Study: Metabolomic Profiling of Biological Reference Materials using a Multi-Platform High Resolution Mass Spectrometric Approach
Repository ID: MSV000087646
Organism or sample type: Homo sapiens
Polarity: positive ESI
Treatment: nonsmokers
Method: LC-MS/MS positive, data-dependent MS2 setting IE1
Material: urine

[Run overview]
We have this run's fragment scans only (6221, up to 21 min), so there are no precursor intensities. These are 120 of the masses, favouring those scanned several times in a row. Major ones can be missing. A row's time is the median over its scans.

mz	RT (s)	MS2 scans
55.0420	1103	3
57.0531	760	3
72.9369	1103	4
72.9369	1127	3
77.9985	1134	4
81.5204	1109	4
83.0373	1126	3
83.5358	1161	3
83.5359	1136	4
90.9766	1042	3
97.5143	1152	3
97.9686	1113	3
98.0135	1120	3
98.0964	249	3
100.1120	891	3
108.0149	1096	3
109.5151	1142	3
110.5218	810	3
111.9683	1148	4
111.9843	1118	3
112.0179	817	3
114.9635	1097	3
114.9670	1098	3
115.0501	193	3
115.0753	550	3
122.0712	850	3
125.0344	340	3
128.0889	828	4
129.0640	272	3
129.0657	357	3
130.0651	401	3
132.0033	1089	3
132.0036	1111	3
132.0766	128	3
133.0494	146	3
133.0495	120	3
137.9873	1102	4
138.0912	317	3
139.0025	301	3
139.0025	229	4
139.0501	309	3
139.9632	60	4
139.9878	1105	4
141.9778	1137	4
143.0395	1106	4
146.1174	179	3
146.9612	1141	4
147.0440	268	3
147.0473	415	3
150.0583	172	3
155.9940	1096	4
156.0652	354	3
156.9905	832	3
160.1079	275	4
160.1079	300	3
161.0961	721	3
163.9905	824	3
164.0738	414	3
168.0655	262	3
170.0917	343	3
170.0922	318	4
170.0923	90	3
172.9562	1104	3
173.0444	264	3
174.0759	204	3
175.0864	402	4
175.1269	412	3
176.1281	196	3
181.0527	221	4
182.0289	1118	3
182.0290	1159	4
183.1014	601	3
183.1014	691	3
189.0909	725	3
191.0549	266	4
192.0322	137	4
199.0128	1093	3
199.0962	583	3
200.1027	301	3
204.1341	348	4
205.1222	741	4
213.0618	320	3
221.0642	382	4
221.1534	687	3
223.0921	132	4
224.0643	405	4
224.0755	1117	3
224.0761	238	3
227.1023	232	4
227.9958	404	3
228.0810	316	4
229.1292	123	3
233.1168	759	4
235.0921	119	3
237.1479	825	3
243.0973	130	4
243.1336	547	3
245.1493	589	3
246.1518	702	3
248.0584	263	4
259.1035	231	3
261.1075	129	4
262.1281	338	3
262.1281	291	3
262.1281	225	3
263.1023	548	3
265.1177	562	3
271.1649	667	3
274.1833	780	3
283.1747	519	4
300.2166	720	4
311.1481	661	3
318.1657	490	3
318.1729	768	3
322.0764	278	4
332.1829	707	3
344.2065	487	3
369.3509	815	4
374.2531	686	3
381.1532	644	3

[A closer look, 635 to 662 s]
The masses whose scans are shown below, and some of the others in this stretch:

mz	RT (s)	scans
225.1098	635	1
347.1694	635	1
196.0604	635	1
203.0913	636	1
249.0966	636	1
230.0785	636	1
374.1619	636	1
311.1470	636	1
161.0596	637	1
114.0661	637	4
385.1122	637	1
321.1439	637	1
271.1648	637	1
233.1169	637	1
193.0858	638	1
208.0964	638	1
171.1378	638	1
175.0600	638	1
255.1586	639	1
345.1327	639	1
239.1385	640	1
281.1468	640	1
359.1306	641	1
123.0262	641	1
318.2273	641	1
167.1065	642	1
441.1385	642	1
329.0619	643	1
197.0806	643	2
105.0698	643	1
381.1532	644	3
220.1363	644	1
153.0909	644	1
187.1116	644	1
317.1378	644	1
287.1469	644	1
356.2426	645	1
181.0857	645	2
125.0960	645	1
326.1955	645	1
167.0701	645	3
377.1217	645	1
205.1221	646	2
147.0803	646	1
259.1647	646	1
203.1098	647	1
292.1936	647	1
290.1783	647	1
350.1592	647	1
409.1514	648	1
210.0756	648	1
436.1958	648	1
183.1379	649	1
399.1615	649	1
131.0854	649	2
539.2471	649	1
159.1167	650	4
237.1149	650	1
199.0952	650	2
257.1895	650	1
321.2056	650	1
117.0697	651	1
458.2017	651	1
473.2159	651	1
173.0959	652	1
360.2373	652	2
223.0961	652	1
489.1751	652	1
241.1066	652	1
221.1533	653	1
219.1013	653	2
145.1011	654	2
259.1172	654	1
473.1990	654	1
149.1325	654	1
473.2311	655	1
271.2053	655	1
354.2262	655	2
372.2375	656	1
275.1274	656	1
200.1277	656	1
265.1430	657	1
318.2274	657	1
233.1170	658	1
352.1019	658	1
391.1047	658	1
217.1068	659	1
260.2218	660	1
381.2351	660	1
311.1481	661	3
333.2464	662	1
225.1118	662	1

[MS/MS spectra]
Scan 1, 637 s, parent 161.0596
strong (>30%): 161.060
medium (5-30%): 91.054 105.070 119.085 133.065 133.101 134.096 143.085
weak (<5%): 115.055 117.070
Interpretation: Ion formula C10H9O2+; adduct and structure open. (p = 1.00).
Structure candidates, most likely first: 2-Methoxycinnamic acid, COc1ccccc1C=CC(=O)O as [M+H-H2O]+ 0.23; 6-Methylcoumarin, Cc1ccc2oc(=O)ccc2c1 as [M+H]+ 0.03; not listed 0.74
Peaks: m/z 91.054 C7H7+; m/z 105.070 C8H9+; m/z 115.055 C9H7+; m/z 117.070 C9H9+; m/z 133.065 C9H9O+; m/z 161.060 precursor

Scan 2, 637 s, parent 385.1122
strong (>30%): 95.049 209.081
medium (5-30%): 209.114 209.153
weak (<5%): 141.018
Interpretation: Ion C17H21O10+, likely [M+H]+ of C17H20O10; structure open. (p = 0.91).
Peaks: m/z 95.049 C6H7O+; m/z 141.018 C6H5O4+; m/z 209.081 C11H13O4+

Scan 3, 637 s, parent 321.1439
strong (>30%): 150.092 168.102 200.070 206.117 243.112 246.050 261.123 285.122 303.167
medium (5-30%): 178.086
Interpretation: Ion formula C16H21N2O5+; adduct and structure open. (p = 0.99).
Peaks: m/z 150.092 C9H12NO+; m/z 168.102 C9H14NO2+; m/z 178.086 C10H12NO2+; m/z 200.070 C12H10NO2+; m/z 206.117 C12H16NO2+; m/z 243.112 C14H15N2O2+; m/z 261.123 C14H17N2O3+; m/z 285.122 C16H17N2O3+

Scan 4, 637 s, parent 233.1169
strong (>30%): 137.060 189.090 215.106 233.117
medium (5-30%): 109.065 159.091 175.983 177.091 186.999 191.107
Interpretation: Ion formula C14H17O3+; adduct and structure open. (p = 1.00).
Peaks: m/z 109.065 C7H9O+; m/z 137.060 C8H9O2+; m/z 177.091 C11H13O2+; m/z 189.090 C12H13O2+; m/z 191.107 C12H15O2+; m/z 215.106 C14H15O2+; m/z 233.117 precursor

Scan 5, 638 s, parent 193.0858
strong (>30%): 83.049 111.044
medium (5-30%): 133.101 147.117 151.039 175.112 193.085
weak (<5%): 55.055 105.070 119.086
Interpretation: Ion formula C11H13O3+; adduct and structure open. (p = 0.99).
Peaks: m/z 55.055 C4H7+; m/z 83.049 C5H7O+; m/z 105.070 C8H9+; m/z 111.044 C6H7O2+; m/z 151.039 C8H7O3+; m/z 193.085 precursor

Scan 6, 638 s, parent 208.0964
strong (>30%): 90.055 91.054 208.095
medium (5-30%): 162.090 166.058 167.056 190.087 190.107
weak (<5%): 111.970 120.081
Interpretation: Ion C11H14NO3+, likely [M+H]+ of C11H13NO3; structure open. (p = 0.93).
Structure candidates for C11H13NO3 [M+H]+, most likely first: phenylacetylalanine, CC(NC(=O)Cc1ccccc1)C(=O)O 0.20; not listed 0.80
Peaks: m/z 90.055 C3H8NO2+; m/z 91.054 C7H7+; m/z 120.081 C8H10N+; m/z 162.090 C10H12NO+; m/z 190.087 C11H12NO2+; m/z 208.095 precursor

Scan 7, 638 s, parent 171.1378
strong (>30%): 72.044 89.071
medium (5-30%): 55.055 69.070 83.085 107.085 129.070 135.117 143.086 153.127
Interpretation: Ion C10H19O2+, likely [M+H]+ of C10H18O2; structure open.

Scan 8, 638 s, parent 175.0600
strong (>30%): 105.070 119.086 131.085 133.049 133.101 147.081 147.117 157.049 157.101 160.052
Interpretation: Ion C7H11O5+, likely [M+H]+ of C7H10O5; structure open.

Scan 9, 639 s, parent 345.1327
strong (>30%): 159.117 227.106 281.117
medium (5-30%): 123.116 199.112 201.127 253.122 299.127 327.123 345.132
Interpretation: Ion formula C19H21O6+; adduct and structure open. (p = 0.99).
Peaks: m/z 123.116 C9H15+; m/z 159.117 C12H15+; m/z 199.112 C14H15O+; m/z 201.127 C14H17O+; m/z 227.106 C15H15O2+; m/z 253.122 C17H17O2+; m/z 281.117 C18H17O3+; m/z 299.127 C18H19O4+; m/z 327.123 C19H19O5+; m/z 345.132 precursor

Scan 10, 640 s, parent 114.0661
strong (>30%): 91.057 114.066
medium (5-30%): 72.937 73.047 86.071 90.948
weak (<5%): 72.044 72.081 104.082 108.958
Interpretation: Tentative composition C4H8N3O+. The call may need more than this one scan.

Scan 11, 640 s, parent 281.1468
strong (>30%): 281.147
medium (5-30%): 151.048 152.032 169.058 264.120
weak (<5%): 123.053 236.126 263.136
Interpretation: [M+Na]+ of C12H22N2O4: Gln-C7:0, CCCCCCC(=O)NC(CCC(N)=O)C(=O)O, or an isomer much like it. (p = 0.91). Likely class: Carboxylic acids and derivatives.
Structure candidates for C12H22N2O4 [M+Na]+, most likely first: Gln-C7:0, CCCCCCC(=O)NC(CCC(N)=O)C(=O)O 0.37; not listed 0.63
Peaks: m/z 123.053 C4H8N2NaO+; m/z 151.048 C5H8N2NaO2+; m/z 152.032 C5H7NNaO3+; m/z 169.058 C5H10N2NaO3+; m/z 236.126 C11H19NNaO3+; m/z 263.136 C12H20N2NaO3+; m/z 264.120 C12H19NNaO4+; m/z 281.147 precursor

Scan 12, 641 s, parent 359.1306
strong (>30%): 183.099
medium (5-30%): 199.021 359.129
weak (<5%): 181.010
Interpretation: Ion C14H24NaO9+, likely [M+Na]+ of C14H24O9; structure open. (p = 0.99).
Peaks: m/z 183.099 C8H16NaO3+; m/z 199.021 C6H8NaO6+; m/z 359.129 precursor

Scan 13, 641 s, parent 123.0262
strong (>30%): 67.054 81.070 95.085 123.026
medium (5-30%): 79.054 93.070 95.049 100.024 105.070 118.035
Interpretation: No confident match or formula.

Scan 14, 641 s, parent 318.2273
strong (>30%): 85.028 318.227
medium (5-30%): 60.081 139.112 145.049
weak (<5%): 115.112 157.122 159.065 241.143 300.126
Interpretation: Fragments are those of a acylcarnitine. Mass fits CAR 9:0;O, C16H31NO5, as [M+H]+.
Peaks: m/z 60.081 C3H10N+; m/z 85.028 C4H5O2+; m/z 115.112 C7H15O+; m/z 139.112 C9H15O+; m/z 145.049 C6H9O4+; m/z 157.122 C9H17O2+; m/z 159.065 C7H11O4+; m/z 241.143 C13H21O4+; m/z 318.227 precursor

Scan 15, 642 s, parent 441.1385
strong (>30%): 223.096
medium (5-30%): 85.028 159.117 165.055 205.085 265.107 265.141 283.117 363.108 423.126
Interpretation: Ion formula C20H25O11+; adduct and structure open. (p = 0.98).
Peaks: m/z 85.028 C4H5O2+; m/z 159.117 C12H15+; m/z 165.055 C9H9O3+; m/z 205.085 C12H13O3+; m/z 223.096 C12H15O4+; m/z 265.107 C14H17O5+; m/z 283.117 C14H19O6+; m/z 363.108 C18H19O8+

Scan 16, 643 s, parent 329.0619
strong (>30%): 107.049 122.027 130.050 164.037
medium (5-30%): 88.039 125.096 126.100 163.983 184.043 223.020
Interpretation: Ion C13H17N2O4S2+, likely [M+H]+ of C13H16N2O4S2; structure open. (p = 0.95). Likely class: Carboxylic acids and derivatives.
Peaks: m/z 88.039 C3H6NO2+; m/z 107.049 C7H7O+; m/z 122.027 C3H8NO2S+; m/z 125.096 C8H13O+; m/z 130.050 C5H8NO3+; m/z 163.983 C4H6NO2S2+; m/z 164.037 C5H10NO3S+; m/z 184.043 C8H10NO2S+; m/z 223.020 C6H11N2O3S2+

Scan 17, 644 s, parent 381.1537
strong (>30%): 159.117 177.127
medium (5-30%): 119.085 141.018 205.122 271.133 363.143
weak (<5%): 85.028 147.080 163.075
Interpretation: Ion formula C19H25O8+; adduct and structure open. (p = 0.92).
Peaks: m/z 85.028 C4H5O2+; m/z 119.085 C9H11+; m/z 141.018 C6H5O4+; m/z 159.117 C12H15+; m/z 163.075 C10H11O2+; m/z 177.127 C12H17O+; m/z 205.122 C13H17O2+; m/z 271.133 C17H19O3+; m/z 363.143 C19H23O7+

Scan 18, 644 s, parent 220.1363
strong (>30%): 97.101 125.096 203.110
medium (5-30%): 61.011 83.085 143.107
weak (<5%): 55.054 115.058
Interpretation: Ion formula C10H22NO2S+; adduct and structure open. (p = 0.96). Likely class: Lactones.
Peaks: m/z 55.054 C4H7+; m/z 61.011 C2H5S+; m/z 83.085 C6H11+; m/z 97.101 C7H13+; m/z 115.058 C6H11S+; m/z 125.096 C8H13O+; m/z 143.107 C8H15O2+; m/z 203.110 C10H19O2S+

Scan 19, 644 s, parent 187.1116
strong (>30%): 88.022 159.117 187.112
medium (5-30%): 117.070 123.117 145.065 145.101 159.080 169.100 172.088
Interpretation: Ion formula C13H15O+; adduct and structure open. (p = 0.99).
Peaks: m/z 117.070 C9H9+; m/z 145.065 C10H9O+; m/z 145.101 C11H13+; m/z 159.080 C11H11O+; m/z 159.117 C12H15+; m/z 169.100 C13H13+; m/z 172.088 C12H12O+•; m/z 187.112 precursor

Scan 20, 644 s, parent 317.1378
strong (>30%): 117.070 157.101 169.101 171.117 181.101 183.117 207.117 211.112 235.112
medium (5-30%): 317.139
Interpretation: Ion formula C18H21O5+; adduct and structure open. (p = 0.99).
Peaks: m/z 117.070 C9H9+; m/z 157.101 C12H13+; m/z 169.101 C13H13+; m/z 171.117 C13H15+; m/z 181.101 C14H13+; m/z 183.117 C14H15+; m/z 207.117 C16H15+; m/z 211.112 C15H15O+; m/z 235.112 C17H15O+; m/z 317.139 precursor

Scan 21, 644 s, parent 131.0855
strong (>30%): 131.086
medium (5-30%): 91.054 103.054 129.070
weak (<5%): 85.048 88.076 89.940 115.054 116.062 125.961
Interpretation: Ion formula C10H11+; adduct and structure open. (p = 1.00).
Peaks: m/z 91.054 C7H7+; m/z 103.054 C8H7+; m/z 115.054 C9H7+; m/z 116.062 C9H8+•; m/z 131.086 precursor

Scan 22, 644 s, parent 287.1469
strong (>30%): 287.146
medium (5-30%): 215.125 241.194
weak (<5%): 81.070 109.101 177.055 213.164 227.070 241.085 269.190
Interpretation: Low-mass fragments fit 109.101 C8H13+, 81.070 C6H9+.

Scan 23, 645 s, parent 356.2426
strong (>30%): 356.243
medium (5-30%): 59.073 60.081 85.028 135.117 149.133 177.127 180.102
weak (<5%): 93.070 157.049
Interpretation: [M+H]+ of CAR 12:2;O, C19H33NO5 (rule-based lipid annotation).
Peaks: m/z 60.081 C3H10N+; m/z 85.028 C4H5O2+; m/z 93.070 C7H9+; m/z 135.117 C10H15+; m/z 149.133 C11H17+; m/z 157.049 C7H9O4+; m/z 177.127 C12H17O+; m/z 180.102 C10H14NO2+; m/z 356.243 precursor

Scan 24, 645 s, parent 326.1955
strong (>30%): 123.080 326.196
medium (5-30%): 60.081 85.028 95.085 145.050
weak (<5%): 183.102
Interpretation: Tentative composition C17H28NO5+. (p = 0.66).
Peaks: m/z 60.081 C3H10N+; m/z 85.028 C4H5O2+; m/z 95.085 C7H11+; m/z 123.080 C8H11O+; m/z 145.050 C6H9O4+; m/z 326.196 precursor

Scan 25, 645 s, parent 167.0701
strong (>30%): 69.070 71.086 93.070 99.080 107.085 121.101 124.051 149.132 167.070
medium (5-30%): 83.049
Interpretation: Ion formula C9H11O3+; adduct and structure open. (p = 1.00).
Peaks: m/z 69.070 C5H9+; m/z 83.049 C5H7O+; m/z 93.070 C7H9+; m/z 167.070 precursor

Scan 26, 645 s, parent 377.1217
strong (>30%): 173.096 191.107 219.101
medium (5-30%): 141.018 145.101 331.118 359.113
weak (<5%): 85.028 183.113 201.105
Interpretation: Tentative composition C19H21O8+. (p = 0.80).
Peaks: m/z 85.028 C4H5O2+; m/z 141.018 C6H5O4+; m/z 145.101 C11H13+; m/z 173.096 C12H13O+; m/z 191.107 C12H15O2+; m/z 219.101 C13H15O3+; m/z 331.118 C18H19O6+; m/z 359.113 C19H19O7+

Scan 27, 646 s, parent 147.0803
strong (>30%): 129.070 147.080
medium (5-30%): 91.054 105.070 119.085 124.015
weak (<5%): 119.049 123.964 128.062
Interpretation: Ion formula C10H11O+; adduct and structure open. (p = 1.00). Likely class: Benzene and substituted derivatives.
Peaks: m/z 91.054 C7H7+; m/z 105.070 C8H9+; m/z 119.049 C8H7O+; m/z 119.085 C9H11+; m/z 129.070 C10H9+; m/z 147.080 precursor

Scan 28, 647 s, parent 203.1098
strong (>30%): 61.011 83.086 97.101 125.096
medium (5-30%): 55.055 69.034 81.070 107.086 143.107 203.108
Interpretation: Ion formula C10H19O2S+; adduct and structure open. (p = 0.98).
Peaks: m/z 55.055 C4H7+; m/z 61.011 C2H5S+; m/z 69.034 C4H5O+; m/z 81.070 C6H9+; m/z 83.086 C6H11+; m/z 97.101 C7H13+; m/z 107.086 C8H11+; m/z 125.096 C8H13O+; m/z 143.107 C8H15O2+; m/z 203.108 precursor

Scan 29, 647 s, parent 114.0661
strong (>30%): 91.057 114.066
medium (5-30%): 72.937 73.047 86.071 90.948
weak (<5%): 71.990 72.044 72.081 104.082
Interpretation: Tentative composition C4H8N3O+. The call may need more than this one scan.

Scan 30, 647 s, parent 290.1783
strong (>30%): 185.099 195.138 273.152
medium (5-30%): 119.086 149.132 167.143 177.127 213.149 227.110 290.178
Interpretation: Tentative composition C14H28NO3S+. (p = 0.77).
Peaks: m/z 119.086 C9H11+; m/z 149.132 C11H17+; m/z 167.143 C11H19O+; m/z 177.127 C12H17O+; m/z 185.099 C10H17OS+; m/z 195.138 C12H19O2+; m/z 213.149 C12H21O3+; m/z 227.110 C12H19O2S+; m/z 273.152 C14H25O3S+; m/z 290.178 precursor

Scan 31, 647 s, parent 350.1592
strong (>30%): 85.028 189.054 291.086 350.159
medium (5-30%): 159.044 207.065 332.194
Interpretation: Ion formula C18H24NO6+; adduct and structure open. (p = 0.92).
Peaks: m/z 85.028 C4H5O2+; m/z 159.044 C10H7O2+; m/z 189.054 C11H9O3+; m/z 207.065 C11H11O4+; m/z 291.086 C15H15O6+; m/z 350.159 precursor

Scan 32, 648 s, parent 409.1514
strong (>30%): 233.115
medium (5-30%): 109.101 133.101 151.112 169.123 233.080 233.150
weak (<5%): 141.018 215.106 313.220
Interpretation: Low-mass fragments fit 169.123 C10H17O2+, 151.112 C10H15O+, 133.101 C10H13+, 109.101 C8H13+.

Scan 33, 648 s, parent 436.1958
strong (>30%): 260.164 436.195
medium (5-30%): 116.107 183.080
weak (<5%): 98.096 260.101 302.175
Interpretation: Likely Propranolol glucuronide, CC(C)NCC(COc1cccc2ccccc12)OC1OC(C(=O)O)C(O)C(O)C1O or a close isomer (C22H29NO8, [M+H]+). (p = 0.72).
Peaks: m/z 98.096 C6H12N+; m/z 116.107 C6H14NO+; m/z 183.080 C13H11O+; m/z 260.164 C16H22NO2+; m/z 436.195 precursor

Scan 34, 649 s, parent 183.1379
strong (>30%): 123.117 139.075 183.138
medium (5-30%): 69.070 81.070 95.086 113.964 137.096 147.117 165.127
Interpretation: Ion C11H19O2+, likely [M+H]+ of C11H18O2; structure open. (p = 0.76).
Structure candidates for C11H18O2 [M+H]+, most likely first: CC1(C)CCCC2(C)OC(=O)CC12 0.09; 6-(3-hexenyl)tetrahydro-2H-pyran-2-one, CCC=CCCC1CCCC(=O)O1 0.07; not listed 0.84
Peaks: m/z 69.070 C5H9+; m/z 81.070 C6H9+; m/z 95.086 C7H11+; m/z 123.117 C9H15+; m/z 137.096 C9H13O+; m/z 139.075 C8H11O2+; m/z 147.117 C11H15+; m/z 165.127 C11H17O+; m/z 183.138 precursor

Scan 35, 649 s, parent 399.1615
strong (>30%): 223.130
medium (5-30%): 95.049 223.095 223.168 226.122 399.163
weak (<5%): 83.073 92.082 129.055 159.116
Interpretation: Ion C17H28NaO9+, likely [M+Na]+ of C17H28O9; structure open. (p = 0.88).
Peaks: m/z 95.049 C6H7O+; m/z 223.095 C10H16NaO4+; m/z 223.130 C11H20NaO3+; m/z 223.168 C14H23O2+; m/z 399.163 precursor

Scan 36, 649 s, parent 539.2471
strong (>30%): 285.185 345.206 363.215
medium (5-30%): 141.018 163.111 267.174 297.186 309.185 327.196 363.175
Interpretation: Tentative composition C28H35N4O7+. A better scan would help confirm this. (p = 0.57).
Structure candidates for C28H34N4O7 [M+H]+, most likely first: NC(CCC(=O)O)C(=O)NC(Cc1ccccc1)C(=O)N1CCCC1C(=O)NC(Cc1ccccc1)C(=O)O (in silico) 0.11; not listed 0.89
Peaks: m/z 141.018 C6H5O4+; m/z 163.111 C11H15O+; m/z 267.174 C19H23O+; m/z 285.185 C19H25O2+; m/z 297.186 C20H25O2+; m/z 309.185 C21H25O2+; m/z 327.196 C21H27O3+; m/z 345.206 C21H29O4+

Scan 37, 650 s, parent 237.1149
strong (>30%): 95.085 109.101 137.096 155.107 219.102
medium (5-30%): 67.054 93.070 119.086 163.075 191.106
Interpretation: Ion C10H21O4S+, likely [M+H]+ of C10H20O4S; structure open. (p = 0.91).
Structure candidates for C10H20O4S [M+H]+, most likely first: C[S+]([O-])CCCCCCC(O)CC(=O)O (in silico) 0.07; C[S+]([O-])CCCCCC(O)CCC(=O)O (in silico) 0.04; not listed 0.89
Peaks: m/z 67.054 C5H7+; m/z 93.070 C7H9+; m/z 95.085 C7H11+; m/z 109.101 C8H13+; m/z 119.086 C9H11+; m/z 137.096 C9H13O+; m/z 155.107 C9H15O2+

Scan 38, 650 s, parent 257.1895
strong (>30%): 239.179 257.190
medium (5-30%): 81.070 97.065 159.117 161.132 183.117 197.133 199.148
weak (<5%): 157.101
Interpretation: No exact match. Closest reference: Dehydroepiandrosterone, CC12CCC3C(CC=C4CC(O)CCC43C)C1CCC2=O ([M+H-H2O]+ 271.2056), shifted by -14.0157 (-CH2). 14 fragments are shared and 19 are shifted. That gives C18H25O+. The scaffold is a hypothesis.
Peaks: m/z 81.070 C6H9+; m/z 97.065 C6H9O+; m/z 157.101 C12H13+; m/z 159.117 C12H15+; m/z 161.132 C12H17+; m/z 183.117 C14H15+; m/z 197.133 C15H17+; m/z 199.148 C15H19+; m/z 239.179 C18H23+; m/z 257.190 precursor

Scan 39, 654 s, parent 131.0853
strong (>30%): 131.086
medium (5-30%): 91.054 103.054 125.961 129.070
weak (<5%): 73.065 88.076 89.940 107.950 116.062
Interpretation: Ion formula C10H11+; adduct and structure open.

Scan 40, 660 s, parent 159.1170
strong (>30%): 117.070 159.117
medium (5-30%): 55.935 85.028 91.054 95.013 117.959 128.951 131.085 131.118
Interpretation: Tentative composition C12H15+. (p = 0.68).
Peaks: m/z 91.054 C7H7+; m/z 117.070 C9H9+; m/z 131.085 C10H11+; m/z 159.117 precursor

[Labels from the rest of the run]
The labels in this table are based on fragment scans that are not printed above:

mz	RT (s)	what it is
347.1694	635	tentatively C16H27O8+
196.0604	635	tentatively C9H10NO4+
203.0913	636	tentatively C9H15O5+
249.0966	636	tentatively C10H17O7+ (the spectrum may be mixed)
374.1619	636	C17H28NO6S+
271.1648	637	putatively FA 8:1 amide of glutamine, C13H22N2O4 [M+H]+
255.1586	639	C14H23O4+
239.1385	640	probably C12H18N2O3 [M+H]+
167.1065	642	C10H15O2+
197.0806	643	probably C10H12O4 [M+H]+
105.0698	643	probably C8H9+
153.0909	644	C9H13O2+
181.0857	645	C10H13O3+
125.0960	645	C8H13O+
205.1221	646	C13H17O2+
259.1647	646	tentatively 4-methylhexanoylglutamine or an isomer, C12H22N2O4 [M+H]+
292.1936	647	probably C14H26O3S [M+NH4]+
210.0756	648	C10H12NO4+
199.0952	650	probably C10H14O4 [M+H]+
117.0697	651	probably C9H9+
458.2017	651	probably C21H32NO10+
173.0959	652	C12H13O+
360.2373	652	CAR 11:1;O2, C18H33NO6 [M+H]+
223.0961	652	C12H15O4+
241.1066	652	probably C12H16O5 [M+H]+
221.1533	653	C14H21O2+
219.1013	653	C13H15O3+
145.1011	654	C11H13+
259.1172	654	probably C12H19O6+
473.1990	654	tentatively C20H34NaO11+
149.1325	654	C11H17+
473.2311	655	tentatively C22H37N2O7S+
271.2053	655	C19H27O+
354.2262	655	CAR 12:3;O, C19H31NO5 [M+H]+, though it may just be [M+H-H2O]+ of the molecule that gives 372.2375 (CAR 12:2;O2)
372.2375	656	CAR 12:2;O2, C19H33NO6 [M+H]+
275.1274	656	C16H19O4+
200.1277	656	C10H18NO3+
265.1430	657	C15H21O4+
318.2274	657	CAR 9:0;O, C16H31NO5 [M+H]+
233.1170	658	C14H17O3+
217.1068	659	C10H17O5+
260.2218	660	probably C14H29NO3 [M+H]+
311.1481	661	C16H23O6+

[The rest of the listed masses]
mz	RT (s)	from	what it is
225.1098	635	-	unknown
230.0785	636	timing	probably [M+Na]+ of the molecule that gives 208.0964 (C11H13NO3)
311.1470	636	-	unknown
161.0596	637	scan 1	C10H9O2+
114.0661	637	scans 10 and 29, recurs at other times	tentatively C4H8N3O+ (perhaps background, or a peak's tail)
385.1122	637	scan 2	probably C17H20O10 [M+H]+
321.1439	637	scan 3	C16H21N2O5+
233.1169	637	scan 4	C14H17O3+
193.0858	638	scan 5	C11H13O3+
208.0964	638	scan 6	probably C11H13NO3 [M+H]+
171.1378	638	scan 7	probably C10H18O2 [M+H]+
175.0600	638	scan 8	probably C7H10O5 [M+H]+
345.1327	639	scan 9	C19H21O6+
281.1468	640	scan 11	Gln-C7:0 or an isomer, C12H22N2O4 [M+Na]+
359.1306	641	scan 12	probably C14H24O9 [M+Na]+
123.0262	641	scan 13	unknown
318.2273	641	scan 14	CAR 9:0;O, C16H31NO5 [M+H]+
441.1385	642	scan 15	C20H25O11+
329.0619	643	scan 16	probably C13H16N2O4S2 [M+H]+
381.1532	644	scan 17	C19H25O8+
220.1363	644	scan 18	C10H22NO2S+
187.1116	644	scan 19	C13H15O+
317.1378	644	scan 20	C18H21O5+
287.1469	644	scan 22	unknown
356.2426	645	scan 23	CAR 12:2;O, C19H33NO5 [M+H]+
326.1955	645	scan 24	tentatively C17H28NO5+
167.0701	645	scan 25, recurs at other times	C9H11O3+ (perhaps background, or a peak's tail)
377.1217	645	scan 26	tentatively C19H21O8+
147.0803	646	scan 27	C10H11O+
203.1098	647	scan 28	C10H19O2S+
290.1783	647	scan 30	tentatively C14H28NO3S+
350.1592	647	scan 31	C18H24NO6+
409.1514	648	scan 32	unknown
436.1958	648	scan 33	likely Propranolol glucuronide or an isomer, C22H29NO8 [M+H]+
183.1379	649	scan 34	probably C11H18O2 [M+H]+
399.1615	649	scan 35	probably C17H28O9 [M+Na]+
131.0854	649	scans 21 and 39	C10H11+
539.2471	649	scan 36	tentatively C28H35N4O7+
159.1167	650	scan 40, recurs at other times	tentatively C12H15+ (perhaps background, or a peak's tail)
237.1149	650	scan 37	probably C10H20O4S [M+H]+
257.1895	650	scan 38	C18H25O+
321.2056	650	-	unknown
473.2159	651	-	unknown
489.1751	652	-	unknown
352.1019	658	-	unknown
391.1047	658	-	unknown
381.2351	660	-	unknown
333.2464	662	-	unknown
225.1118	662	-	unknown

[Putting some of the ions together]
- At 638 s, 2 masses probably come from one molecule, C11H13NO3: 208.0964 [M+H]+ and 230.0785 [M+Na]+.